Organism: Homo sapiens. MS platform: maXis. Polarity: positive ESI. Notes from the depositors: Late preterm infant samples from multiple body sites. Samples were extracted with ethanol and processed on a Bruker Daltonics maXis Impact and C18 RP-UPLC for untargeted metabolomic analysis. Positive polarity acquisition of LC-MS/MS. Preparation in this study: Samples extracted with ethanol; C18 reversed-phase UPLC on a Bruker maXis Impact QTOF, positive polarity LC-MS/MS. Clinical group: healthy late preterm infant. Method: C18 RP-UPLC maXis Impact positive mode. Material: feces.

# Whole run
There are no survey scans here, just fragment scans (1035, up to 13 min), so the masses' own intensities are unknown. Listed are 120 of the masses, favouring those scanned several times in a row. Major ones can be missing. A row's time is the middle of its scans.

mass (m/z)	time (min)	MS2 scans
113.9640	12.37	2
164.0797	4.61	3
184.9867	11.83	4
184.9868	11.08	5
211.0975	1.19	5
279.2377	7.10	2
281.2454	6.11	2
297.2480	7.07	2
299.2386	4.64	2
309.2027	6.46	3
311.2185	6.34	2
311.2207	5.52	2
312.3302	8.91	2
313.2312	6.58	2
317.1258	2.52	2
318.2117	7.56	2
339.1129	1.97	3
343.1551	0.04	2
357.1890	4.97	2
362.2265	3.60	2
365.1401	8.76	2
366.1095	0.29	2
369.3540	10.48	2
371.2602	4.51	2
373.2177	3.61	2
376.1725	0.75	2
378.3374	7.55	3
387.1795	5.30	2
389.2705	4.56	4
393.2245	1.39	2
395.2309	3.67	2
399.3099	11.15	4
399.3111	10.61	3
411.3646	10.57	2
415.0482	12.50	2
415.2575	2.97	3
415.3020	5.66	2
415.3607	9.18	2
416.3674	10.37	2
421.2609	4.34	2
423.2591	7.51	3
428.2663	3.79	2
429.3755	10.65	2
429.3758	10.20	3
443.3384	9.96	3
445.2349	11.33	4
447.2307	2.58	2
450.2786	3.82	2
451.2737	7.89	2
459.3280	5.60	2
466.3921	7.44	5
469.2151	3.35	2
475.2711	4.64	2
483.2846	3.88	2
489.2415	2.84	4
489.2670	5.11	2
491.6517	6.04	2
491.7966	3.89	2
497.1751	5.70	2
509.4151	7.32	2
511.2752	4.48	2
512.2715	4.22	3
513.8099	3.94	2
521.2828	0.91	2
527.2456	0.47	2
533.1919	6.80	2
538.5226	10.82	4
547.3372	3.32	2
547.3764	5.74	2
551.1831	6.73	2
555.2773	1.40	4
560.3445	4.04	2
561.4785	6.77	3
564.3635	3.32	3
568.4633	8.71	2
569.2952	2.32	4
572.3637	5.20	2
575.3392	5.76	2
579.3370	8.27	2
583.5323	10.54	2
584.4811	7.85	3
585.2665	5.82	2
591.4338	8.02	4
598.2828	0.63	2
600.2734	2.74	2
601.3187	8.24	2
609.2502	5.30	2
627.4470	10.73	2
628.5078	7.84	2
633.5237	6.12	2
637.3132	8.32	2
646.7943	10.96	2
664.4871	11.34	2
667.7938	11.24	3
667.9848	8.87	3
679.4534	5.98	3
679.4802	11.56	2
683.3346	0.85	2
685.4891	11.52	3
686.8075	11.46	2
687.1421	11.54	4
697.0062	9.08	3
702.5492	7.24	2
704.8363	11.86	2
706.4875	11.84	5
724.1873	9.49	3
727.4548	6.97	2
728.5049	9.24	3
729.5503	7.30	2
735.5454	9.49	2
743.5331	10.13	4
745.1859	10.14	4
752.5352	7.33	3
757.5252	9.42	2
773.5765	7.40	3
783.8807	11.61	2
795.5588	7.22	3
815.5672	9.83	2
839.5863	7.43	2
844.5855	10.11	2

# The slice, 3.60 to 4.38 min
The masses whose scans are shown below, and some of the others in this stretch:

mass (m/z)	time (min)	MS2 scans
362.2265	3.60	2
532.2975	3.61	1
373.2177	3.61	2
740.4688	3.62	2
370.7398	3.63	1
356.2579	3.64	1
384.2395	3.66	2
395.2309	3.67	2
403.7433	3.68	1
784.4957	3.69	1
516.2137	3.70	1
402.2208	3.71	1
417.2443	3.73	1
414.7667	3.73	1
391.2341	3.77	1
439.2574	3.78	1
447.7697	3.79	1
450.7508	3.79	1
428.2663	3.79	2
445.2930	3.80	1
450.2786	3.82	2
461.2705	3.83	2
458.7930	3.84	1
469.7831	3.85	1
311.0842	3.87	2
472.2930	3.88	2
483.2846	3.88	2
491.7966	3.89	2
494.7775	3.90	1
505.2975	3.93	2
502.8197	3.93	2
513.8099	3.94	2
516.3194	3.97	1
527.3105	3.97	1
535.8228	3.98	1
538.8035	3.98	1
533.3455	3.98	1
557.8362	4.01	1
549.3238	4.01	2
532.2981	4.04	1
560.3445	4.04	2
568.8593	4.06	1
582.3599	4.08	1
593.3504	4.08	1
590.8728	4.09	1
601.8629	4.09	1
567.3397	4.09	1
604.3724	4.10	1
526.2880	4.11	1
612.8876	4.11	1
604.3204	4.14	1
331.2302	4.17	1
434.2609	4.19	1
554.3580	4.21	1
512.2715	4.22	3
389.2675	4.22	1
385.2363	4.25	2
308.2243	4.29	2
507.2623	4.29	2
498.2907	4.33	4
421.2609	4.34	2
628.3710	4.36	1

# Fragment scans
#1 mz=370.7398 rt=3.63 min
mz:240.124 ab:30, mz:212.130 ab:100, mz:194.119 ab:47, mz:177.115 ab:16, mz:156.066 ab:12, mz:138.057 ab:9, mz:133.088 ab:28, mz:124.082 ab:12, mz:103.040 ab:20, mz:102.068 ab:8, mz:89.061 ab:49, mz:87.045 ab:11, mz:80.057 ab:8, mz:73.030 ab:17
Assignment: By mass alone: 89.061 C4H9O2+, 87.045 C4H7O2+, 73.030 C3H5O2+.

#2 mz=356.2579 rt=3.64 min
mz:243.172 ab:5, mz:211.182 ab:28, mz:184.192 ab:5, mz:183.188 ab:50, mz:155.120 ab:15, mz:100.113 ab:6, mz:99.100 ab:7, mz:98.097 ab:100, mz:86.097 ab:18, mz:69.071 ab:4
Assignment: Best ion formula, uncertain: C18H34N3O4+.
Fragment ions:
- m/z 243.172 C12H23N2O3+ (C6H11NO lost)
- m/z 211.182 C12H23N2O+ (C6H11NO3 lost)
- m/z 183.188 C11H23N2+ (C7H11NO4 lost)
- m/z 155.120 C8H15N2O+
- m/z 100.113 C6H14N+
- m/z 98.097 C6H12N+
- m/z 86.097 C5H12N+
- m/z 69.071 C5H9+

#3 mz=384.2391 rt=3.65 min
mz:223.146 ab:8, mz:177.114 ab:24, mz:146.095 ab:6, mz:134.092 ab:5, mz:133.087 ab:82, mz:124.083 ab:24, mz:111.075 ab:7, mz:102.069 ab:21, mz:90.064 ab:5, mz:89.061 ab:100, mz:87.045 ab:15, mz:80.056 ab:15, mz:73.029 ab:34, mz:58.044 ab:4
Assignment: By mass alone: 89.061 C4H9O2+, 87.045 C4H7O2+, 73.029 C3H5O2+.

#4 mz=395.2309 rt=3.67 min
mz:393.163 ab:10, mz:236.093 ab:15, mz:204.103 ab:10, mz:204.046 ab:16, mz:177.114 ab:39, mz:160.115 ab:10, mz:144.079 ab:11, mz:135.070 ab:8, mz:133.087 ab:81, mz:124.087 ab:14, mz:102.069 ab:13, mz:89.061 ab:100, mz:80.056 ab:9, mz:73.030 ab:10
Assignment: Likely magnesium adduct ion: MgC18H33N3O5+.

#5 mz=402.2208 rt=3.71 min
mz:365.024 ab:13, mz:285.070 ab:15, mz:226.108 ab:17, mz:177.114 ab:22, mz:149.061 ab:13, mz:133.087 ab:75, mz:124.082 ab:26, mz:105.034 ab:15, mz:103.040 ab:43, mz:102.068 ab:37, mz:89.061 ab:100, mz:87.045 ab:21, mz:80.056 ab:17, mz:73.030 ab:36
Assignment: By mass alone: 89.061 C4H9O2+, 87.045 C4H7O2+, 73.030 C3H5O2+.

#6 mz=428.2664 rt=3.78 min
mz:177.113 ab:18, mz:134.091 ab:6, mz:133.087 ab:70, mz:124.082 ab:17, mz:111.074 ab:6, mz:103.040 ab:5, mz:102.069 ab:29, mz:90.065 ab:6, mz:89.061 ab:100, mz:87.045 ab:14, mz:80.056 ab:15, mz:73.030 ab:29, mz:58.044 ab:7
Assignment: By mass alone: 89.061 C4H9O2+, 87.045 C4H7O2+, 73.030 C3H5O2+.

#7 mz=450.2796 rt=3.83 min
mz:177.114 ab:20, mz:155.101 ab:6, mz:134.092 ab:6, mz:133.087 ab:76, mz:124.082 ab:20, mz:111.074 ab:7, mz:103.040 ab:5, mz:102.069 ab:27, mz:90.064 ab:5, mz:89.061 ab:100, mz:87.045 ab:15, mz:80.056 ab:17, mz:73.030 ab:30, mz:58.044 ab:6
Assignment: By mass alone: 89.061 C4H9O2+, 87.045 C4H7O2+, 73.030 C3H5O2+.

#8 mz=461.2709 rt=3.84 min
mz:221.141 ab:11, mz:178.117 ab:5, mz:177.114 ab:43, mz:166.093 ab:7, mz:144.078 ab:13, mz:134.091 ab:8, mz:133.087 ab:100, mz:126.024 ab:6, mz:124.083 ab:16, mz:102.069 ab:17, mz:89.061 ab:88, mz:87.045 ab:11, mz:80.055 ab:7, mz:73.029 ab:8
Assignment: By mass alone: 89.061 C4H9O2+, 87.045 C4H7O2+, 73.029 C3H5O2+.

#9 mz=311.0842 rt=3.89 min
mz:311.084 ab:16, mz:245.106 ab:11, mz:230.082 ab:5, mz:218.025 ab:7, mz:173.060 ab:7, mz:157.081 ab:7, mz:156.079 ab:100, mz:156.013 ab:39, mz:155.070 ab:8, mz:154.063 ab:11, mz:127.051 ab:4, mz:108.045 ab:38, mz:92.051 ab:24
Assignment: Likely Sulfadimethoxine, COc1cc(NS(=O)(=O)c2ccc(N)cc2)nc(OC)n1 (C12H14N4O4S, [M+H]+).
Chance of each structure for C12H14N4O4S [M+H]+:
- Sulfadimethoxine, COc1cc(NS(=O)(=O)c2ccc(N)cc2)nc(OC)n1, p=0.79
- sulphamoprine, COc1cc(OC)nc(NS(=O)(=O)c2ccc(N)cc2)n1, p=0.09
- Sulfadoxine, COc1ncnc(NS(=O)(=O)c2ccc(N)cc2)c1OC, p=0.05
- other, p=0.07
Fragment ions:
- m/z 311.084 precursor
- m/z 245.106 C12H13N4O2+ (H2O2S lost)
- m/z 156.013 C6H6NO2S+ (C6H9N3O2 lost)
- m/z 155.070 C8H11O3+ (C4H4N4OS lost)
- m/z 127.051 C5H7N2O2+ (C7H8N2O2S lost)
- m/z 108.045 C6H6NO+
- m/z 92.051 C6H6N+

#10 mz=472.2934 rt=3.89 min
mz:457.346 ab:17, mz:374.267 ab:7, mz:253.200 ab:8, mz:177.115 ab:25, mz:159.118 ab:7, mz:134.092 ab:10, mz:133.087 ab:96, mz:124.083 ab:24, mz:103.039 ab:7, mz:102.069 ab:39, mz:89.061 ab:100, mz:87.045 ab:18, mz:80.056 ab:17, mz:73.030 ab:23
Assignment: Best ion formula, uncertain: C24H42NO8+. This scan alone may not settle the call.
Fragment ions:
- m/z 159.118 C12H15+
- m/z 133.087 C6H13O3+
- m/z 103.039 C4H7O3+
- m/z 89.061 C4H9O2+
- m/z 87.045 C4H7O2+
- m/z 73.030 C3H5O2+

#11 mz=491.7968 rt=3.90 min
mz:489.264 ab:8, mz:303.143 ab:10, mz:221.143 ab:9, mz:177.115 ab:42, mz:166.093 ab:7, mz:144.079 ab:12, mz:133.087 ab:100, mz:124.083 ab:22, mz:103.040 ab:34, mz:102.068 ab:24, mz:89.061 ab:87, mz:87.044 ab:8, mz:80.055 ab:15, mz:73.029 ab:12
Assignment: By mass alone: 89.061 C4H9O2+, 87.044 C4H7O2+, 73.029 C3H5O2+.

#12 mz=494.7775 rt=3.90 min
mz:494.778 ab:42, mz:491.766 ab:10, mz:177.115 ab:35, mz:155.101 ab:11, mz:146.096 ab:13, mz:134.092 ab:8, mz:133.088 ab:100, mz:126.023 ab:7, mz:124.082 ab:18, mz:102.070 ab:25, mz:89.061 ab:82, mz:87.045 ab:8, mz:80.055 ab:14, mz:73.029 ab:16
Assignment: By mass alone: 89.061 C4H9O2+, 87.045 C4H7O2+, 73.029 C3H5O2+.

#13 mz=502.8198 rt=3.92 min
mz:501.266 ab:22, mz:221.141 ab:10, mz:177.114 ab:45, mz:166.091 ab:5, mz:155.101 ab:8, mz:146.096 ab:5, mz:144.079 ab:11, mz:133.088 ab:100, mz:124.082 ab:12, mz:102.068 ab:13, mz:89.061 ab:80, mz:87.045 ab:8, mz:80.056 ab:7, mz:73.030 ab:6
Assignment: By mass alone: 89.061 C4H9O2+, 87.045 C4H7O2+, 73.030 C3H5O2+.

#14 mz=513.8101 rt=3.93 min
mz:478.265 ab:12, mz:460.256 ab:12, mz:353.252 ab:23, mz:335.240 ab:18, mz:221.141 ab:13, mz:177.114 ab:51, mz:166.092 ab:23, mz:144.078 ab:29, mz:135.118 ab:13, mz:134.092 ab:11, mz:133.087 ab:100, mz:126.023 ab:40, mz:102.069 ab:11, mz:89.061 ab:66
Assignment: By mass alone: 89.061 C4H9O2+.

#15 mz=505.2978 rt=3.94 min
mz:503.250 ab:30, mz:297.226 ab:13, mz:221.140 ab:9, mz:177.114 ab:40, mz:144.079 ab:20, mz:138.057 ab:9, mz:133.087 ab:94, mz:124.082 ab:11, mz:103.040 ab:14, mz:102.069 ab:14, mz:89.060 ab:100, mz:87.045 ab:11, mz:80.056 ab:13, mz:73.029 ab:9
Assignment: By mass alone: 89.060 C4H9O2+, 87.045 C4H7O2+, 73.029 C3H5O2+.

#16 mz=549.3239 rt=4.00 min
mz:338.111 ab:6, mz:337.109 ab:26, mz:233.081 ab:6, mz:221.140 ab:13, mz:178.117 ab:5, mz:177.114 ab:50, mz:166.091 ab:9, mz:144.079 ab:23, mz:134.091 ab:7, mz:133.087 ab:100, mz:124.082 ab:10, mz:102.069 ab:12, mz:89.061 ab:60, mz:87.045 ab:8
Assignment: By mass alone: 89.061 C4H9O2+, 87.045 C4H7O2+.

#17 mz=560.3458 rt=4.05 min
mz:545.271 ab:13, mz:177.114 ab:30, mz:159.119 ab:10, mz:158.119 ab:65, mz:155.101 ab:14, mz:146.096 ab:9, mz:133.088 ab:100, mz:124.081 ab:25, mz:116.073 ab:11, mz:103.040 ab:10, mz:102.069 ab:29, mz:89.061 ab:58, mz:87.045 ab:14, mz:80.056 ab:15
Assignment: By mass alone: 116.073 C5H10NO2+, 89.061 C4H9O2+, 87.045 C4H7O2+.

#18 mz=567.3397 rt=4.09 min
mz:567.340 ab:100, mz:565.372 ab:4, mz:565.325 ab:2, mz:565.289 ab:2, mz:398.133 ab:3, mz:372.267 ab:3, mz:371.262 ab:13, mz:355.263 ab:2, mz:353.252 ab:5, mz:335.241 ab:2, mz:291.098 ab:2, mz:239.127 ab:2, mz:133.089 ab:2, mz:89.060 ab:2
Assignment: Best ion formula, uncertain: C25H52NaO12+. Another ion of the same compound would help confirm this.

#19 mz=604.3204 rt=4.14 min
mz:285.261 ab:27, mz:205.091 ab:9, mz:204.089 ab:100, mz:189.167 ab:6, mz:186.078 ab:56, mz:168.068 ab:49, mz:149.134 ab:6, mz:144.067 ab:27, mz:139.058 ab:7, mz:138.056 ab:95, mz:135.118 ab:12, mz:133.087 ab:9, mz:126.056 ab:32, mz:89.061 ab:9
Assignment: By mass alone: 149.134 C11H17+, 135.118 C10H15+, 89.061 C4H9O2+.

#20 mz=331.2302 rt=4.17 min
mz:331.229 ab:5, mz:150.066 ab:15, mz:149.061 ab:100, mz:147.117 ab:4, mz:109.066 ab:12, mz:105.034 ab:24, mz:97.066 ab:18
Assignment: [M+H]+ of C21H30O3; a weak lead is hydroxyprogesterone, CC(=O)C1(O)CCC2C3CCC4=CC(=O)CCC4(C)C3CCC21C or something close to it. Likely class: Steroids and steroid derivatives. This scan alone may not settle the call.
Chance of each structure for C21H30O3 [M+H]+:
- hydroxyprogesterone, CC(=O)C1(O)CCC2C3CCC4=CC(=O)CCC4(C)C3CCC21C, p=0.27
- 16alpha-hydroxyprogesterone, CC(=O)C1C(O)CC2C3CCC4=CC(=O)CCC4(C)C3CCC21C, p=0.20
- CC(=O)C1CCC2(O)C3CCC4=CC(=O)CCC4(C)C3CCC12C, p=0.05
- 15beta-Hydroxyprogesterone, CC(=O)C1CC(O)C2C3CCC4=CC(=O)CCC4(C)C3CCC12C, p=0.04
- 12b-hydroxy-pregn-4-en-3,20-dione, CC(=O)C1CCC2C3CCC4=CC(=O)CCC4(C)C3CC(O)C12C, p=0.04
- other, p=0.40
Fragment ions:
- m/z 331.229 precursor
- m/z 149.061 C9H9O2+ (C12H22O lost)
- m/z 147.117 C11H15+ (C10H16O3 lost)
- m/z 109.066 C7H9O+
- m/z 105.034 C7H5O+
- m/z 97.066 C6H9O+

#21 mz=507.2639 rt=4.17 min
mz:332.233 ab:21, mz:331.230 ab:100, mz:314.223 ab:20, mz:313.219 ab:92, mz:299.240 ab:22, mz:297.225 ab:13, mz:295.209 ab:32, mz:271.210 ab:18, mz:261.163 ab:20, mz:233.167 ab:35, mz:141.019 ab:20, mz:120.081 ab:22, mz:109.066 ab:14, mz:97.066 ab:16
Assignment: Losses from the precursor: C6H8O6 to 331.230.

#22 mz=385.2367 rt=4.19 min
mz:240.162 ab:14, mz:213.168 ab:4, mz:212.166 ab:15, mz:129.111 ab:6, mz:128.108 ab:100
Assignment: Candidate ion formulas, none certain: C19H33N2O6+ 0.46.

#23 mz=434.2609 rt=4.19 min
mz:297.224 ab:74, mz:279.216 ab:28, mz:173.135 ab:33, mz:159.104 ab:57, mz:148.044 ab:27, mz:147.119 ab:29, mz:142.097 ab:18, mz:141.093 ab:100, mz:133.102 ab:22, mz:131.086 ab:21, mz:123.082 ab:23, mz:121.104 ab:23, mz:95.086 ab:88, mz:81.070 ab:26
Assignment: Unknown.

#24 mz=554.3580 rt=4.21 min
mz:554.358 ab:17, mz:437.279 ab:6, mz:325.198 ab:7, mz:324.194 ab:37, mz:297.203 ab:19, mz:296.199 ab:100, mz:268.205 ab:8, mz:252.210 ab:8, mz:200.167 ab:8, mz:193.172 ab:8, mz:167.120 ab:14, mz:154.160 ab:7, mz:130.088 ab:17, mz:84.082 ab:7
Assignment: By mass alone: 154.160 C10H20N+, 84.082 C5H10N+.

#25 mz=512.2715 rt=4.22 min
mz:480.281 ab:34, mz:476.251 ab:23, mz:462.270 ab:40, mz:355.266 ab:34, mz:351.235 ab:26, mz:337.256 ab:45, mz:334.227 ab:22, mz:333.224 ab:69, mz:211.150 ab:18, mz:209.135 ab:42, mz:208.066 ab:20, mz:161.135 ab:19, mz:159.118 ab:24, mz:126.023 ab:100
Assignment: Level 3: related to the [M+H-H2O]+ ion of taurohyocholic acid, CC(CCC(=O)NCCS(=O)(=O)O)C1CCC2C3C(O)C(O)C4CC(O)CCC4(C)C3CCC12C, with +O -H2 (+13.9793 Da). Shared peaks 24, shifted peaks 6. That gives C26H42NO7S+. The scaffold is a hypothesis.
Fragment ions:
- m/z 476.251 C26H38NO5S+ (2 H2O lost)
- m/z 211.150 C16H19+
- m/z 208.066 C7H14NO4S+
- m/z 159.118 C12H15+
- m/z 126.023 C2H8NO3S+

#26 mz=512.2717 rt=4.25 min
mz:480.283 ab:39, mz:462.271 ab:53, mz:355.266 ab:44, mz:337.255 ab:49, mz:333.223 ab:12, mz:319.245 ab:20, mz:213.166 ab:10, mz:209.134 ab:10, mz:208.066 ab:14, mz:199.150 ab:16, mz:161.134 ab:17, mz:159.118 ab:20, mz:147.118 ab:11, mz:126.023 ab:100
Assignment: Level 3: related to the [M+H-H2O]+ ion of taurohyocholic acid, CC(CCC(=O)NCCS(=O)(=O)O)C1CCC2C3C(O)C(O)C4CC(O)CCC4(C)C3CCC12C, with +O -H2 (+13.9793 Da). (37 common, 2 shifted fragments) Ion formula C26H42NO7S+. Likely change: CH2 oxidized to a carbonyl.
Fragment ions:
- m/z 208.066 C7H14NO4S+
- m/z 161.134 C12H17+
- m/z 159.118 C12H15+
- m/z 147.118 C11H15+
- m/z 126.023 C2H8NO3S+

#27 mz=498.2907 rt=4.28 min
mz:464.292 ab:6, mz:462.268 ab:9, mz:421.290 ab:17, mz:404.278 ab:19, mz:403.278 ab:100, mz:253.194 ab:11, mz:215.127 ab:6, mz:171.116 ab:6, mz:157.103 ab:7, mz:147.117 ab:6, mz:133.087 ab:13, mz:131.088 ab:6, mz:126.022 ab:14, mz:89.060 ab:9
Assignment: Best ion formula, uncertain: C26H44NO6S+.
Fragment ions:
- m/z 462.268 C26H40NO4S+ (2 H2O lost)
- m/z 404.278 C24H38NO4+ (C2H6O2S lost)
- m/z 253.194 C19H25+
- m/z 215.127 C11H19O4+
- m/z 171.116 C13H15+
- m/z 157.103 C12H13+
- m/z 147.117 C11H15+
- m/z 131.088 C7H15S+
- m/z 126.022 C2H8NO3S+

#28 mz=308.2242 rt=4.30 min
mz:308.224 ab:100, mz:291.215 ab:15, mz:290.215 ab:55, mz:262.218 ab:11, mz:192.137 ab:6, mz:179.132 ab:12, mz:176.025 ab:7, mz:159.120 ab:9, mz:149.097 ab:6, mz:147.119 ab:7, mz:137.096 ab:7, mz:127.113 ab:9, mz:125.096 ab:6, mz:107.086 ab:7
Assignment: Likely formula C18H29NO3 ([M+H]+, ion C18H30NO3+).
Fragment ions:
- m/z 308.224 precursor
- m/z 290.215 C18H28NO2+ (H2O lost)
- m/z 262.218 C17H28NO+ (CH2O2 lost)
- m/z 192.137 C12H18NO+ (C6H12O2 lost)
- m/z 149.097 C10H13O+ (C8H17NO2 lost)
- m/z 147.119 C11H15+ (C7H15NO3 lost)
- m/z 137.096 C9H13O+ (C9H17NO2 lost)
- m/z 127.113 C8H15O+ (C10H15NO2 lost)
- m/z 125.096 C8H13O+ (C10H17NO2 lost)
- m/z 107.086 C8H11+

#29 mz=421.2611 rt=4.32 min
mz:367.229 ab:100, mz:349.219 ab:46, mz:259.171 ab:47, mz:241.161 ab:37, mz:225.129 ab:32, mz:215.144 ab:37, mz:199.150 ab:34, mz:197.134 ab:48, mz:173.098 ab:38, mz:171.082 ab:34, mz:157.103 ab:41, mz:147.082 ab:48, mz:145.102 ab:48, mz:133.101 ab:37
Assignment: Best ion formula, uncertain: C24H37O6+.
Fragment ions:
- m/z 367.229 C24H31O3+ (3 H2O lost)
- m/z 349.219 C24H29O2+
- m/z 259.171 C17H23O2+ (C7H14O4 lost)
- m/z 241.161 C17H21O+ (C7H16O5 lost)
- m/z 225.129 C16H17O+
- m/z 215.144 C15H19O+
- m/z 199.150 C15H19+
- m/z 197.134 C15H17+
- m/z 173.098 C12H13O+
- m/z 171.082 C12H11O+
- m/z 157.103 C12H13+
- m/z 147.082 C10H11O+
- m/z 145.102 C11H13+
- m/z 133.101 C10H13+

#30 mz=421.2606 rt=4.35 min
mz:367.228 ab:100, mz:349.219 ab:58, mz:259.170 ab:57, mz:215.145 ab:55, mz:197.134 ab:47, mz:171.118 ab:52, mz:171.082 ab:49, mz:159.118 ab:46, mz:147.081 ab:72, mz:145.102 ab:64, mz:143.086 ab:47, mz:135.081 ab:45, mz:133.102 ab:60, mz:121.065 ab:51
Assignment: Level 4: C24H37O6+.
Fragment ions:
- m/z 367.228 C24H31O3+ (3 H2O lost)
- m/z 349.219 C24H29O2+
- m/z 259.170 C17H23O2+ (C7H14O4 lost)
- m/z 215.145 C15H19O+
- m/z 197.134 C15H17+
- m/z 171.118 C13H15+
- m/z 171.082 C12H11O+
- m/z 159.118 C12H15+
- m/z 147.081 C10H11O+
- m/z 145.102 C11H13+
- m/z 143.086 C11H11+
- m/z 135.081 C9H11O+
- m/z 133.102 C10H13+
- m/z 121.065 C8H9O+

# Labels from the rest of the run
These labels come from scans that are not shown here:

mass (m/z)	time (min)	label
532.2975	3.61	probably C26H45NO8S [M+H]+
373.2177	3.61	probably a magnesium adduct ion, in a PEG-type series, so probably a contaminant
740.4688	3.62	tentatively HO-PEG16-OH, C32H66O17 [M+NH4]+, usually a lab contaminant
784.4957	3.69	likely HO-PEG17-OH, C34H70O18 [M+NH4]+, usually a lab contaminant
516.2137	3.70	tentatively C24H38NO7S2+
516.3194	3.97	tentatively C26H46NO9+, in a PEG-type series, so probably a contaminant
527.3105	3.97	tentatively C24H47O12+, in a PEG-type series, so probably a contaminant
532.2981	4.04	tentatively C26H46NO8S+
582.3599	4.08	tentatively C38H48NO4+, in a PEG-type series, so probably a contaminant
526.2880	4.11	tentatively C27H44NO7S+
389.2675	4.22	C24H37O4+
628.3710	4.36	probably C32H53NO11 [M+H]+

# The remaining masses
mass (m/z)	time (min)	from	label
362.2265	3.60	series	likely an ethoxylated polymer, one of a series with steps of C2H4O
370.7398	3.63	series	likely an ethoxylated polymer, one of a series with steps of C2H4O
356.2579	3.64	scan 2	tentatively C18H34N3O4+
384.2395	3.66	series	likely an ethoxylated polymer, one of a series with steps of C2H4O
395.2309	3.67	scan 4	probably a magnesium adduct ion, in a PEG-type series, so probably a contaminant
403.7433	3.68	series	likely an ethoxylated polymer, one of a series with steps of C2H4O
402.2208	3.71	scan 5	not assigned
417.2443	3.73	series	likely an ethoxylated polymer, one of a series with steps of C2H4O
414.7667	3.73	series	likely an ethoxylated polymer, one of a series with steps of C2H4O
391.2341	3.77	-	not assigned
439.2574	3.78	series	likely an ethoxylated polymer, one of a series with steps of C2H4O
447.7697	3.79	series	likely an ethoxylated polymer, one of a series with steps of C2H4O
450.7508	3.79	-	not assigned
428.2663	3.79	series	likely an ethoxylated polymer, one of a series with steps of C2H4O
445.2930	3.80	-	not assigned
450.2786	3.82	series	likely an ethoxylated polymer, one of a series with steps of C2H4O
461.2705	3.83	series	likely an ethoxylated polymer, one of a series with steps of C2H4O
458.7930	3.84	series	likely an ethoxylated polymer, one of a series with steps of C2H4O
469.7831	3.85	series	likely an ethoxylated polymer, one of a series with steps of C2H4O
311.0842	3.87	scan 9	likely Sulfadimethoxine, C12H14N4O4S [M+H]+, often an added standard
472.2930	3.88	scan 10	tentatively C24H42NO8+, in a PEG-type series, so probably a contaminant
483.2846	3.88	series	likely an ethoxylated polymer, one of a series with steps of C2H4O
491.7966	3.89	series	likely an ethoxylated polymer, one of a series with steps of C2H4O
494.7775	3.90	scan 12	not assigned
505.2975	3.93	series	likely an ethoxylated polymer, one of a series with steps of C2H4O
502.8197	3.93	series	likely an ethoxylated polymer, one of a series with steps of C2H4O
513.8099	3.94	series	likely an ethoxylated polymer, one of a series with steps of C2H4O
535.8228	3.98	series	likely an ethoxylated polymer, one of a series with steps of C2H4O
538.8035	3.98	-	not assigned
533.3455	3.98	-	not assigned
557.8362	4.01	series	likely an ethoxylated polymer, one of a series with steps of C2H4O
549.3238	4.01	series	likely an ethoxylated polymer, one of a series with steps of C2H4O
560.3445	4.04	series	likely an ethoxylated polymer, one of a series with steps of C2H4O
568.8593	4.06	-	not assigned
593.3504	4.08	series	likely an ethoxylated polymer, one of a series with steps of C2H4O
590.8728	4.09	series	likely an ethoxylated polymer, one of a series with steps of C2H4O
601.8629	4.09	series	likely an ethoxylated polymer, one of a series with steps of C2H4O
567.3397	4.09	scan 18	tentatively C25H52NaO12+
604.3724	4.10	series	likely an ethoxylated polymer, one of a series with steps of C2H4O
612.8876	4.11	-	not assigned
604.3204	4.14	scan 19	not assigned
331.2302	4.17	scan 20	tentatively hydroxyprogesterone or an isomer, C21H30O3 [M+H]+
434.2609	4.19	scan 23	not assigned
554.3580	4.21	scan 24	not assigned
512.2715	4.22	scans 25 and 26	C26H42NO7S+
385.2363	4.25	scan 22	not assigned
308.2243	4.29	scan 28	probably C18H29NO3 [M+H]+
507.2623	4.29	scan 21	not assigned
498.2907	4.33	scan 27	tentatively C26H44NO6S+
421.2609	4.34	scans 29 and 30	tentatively C24H37O6+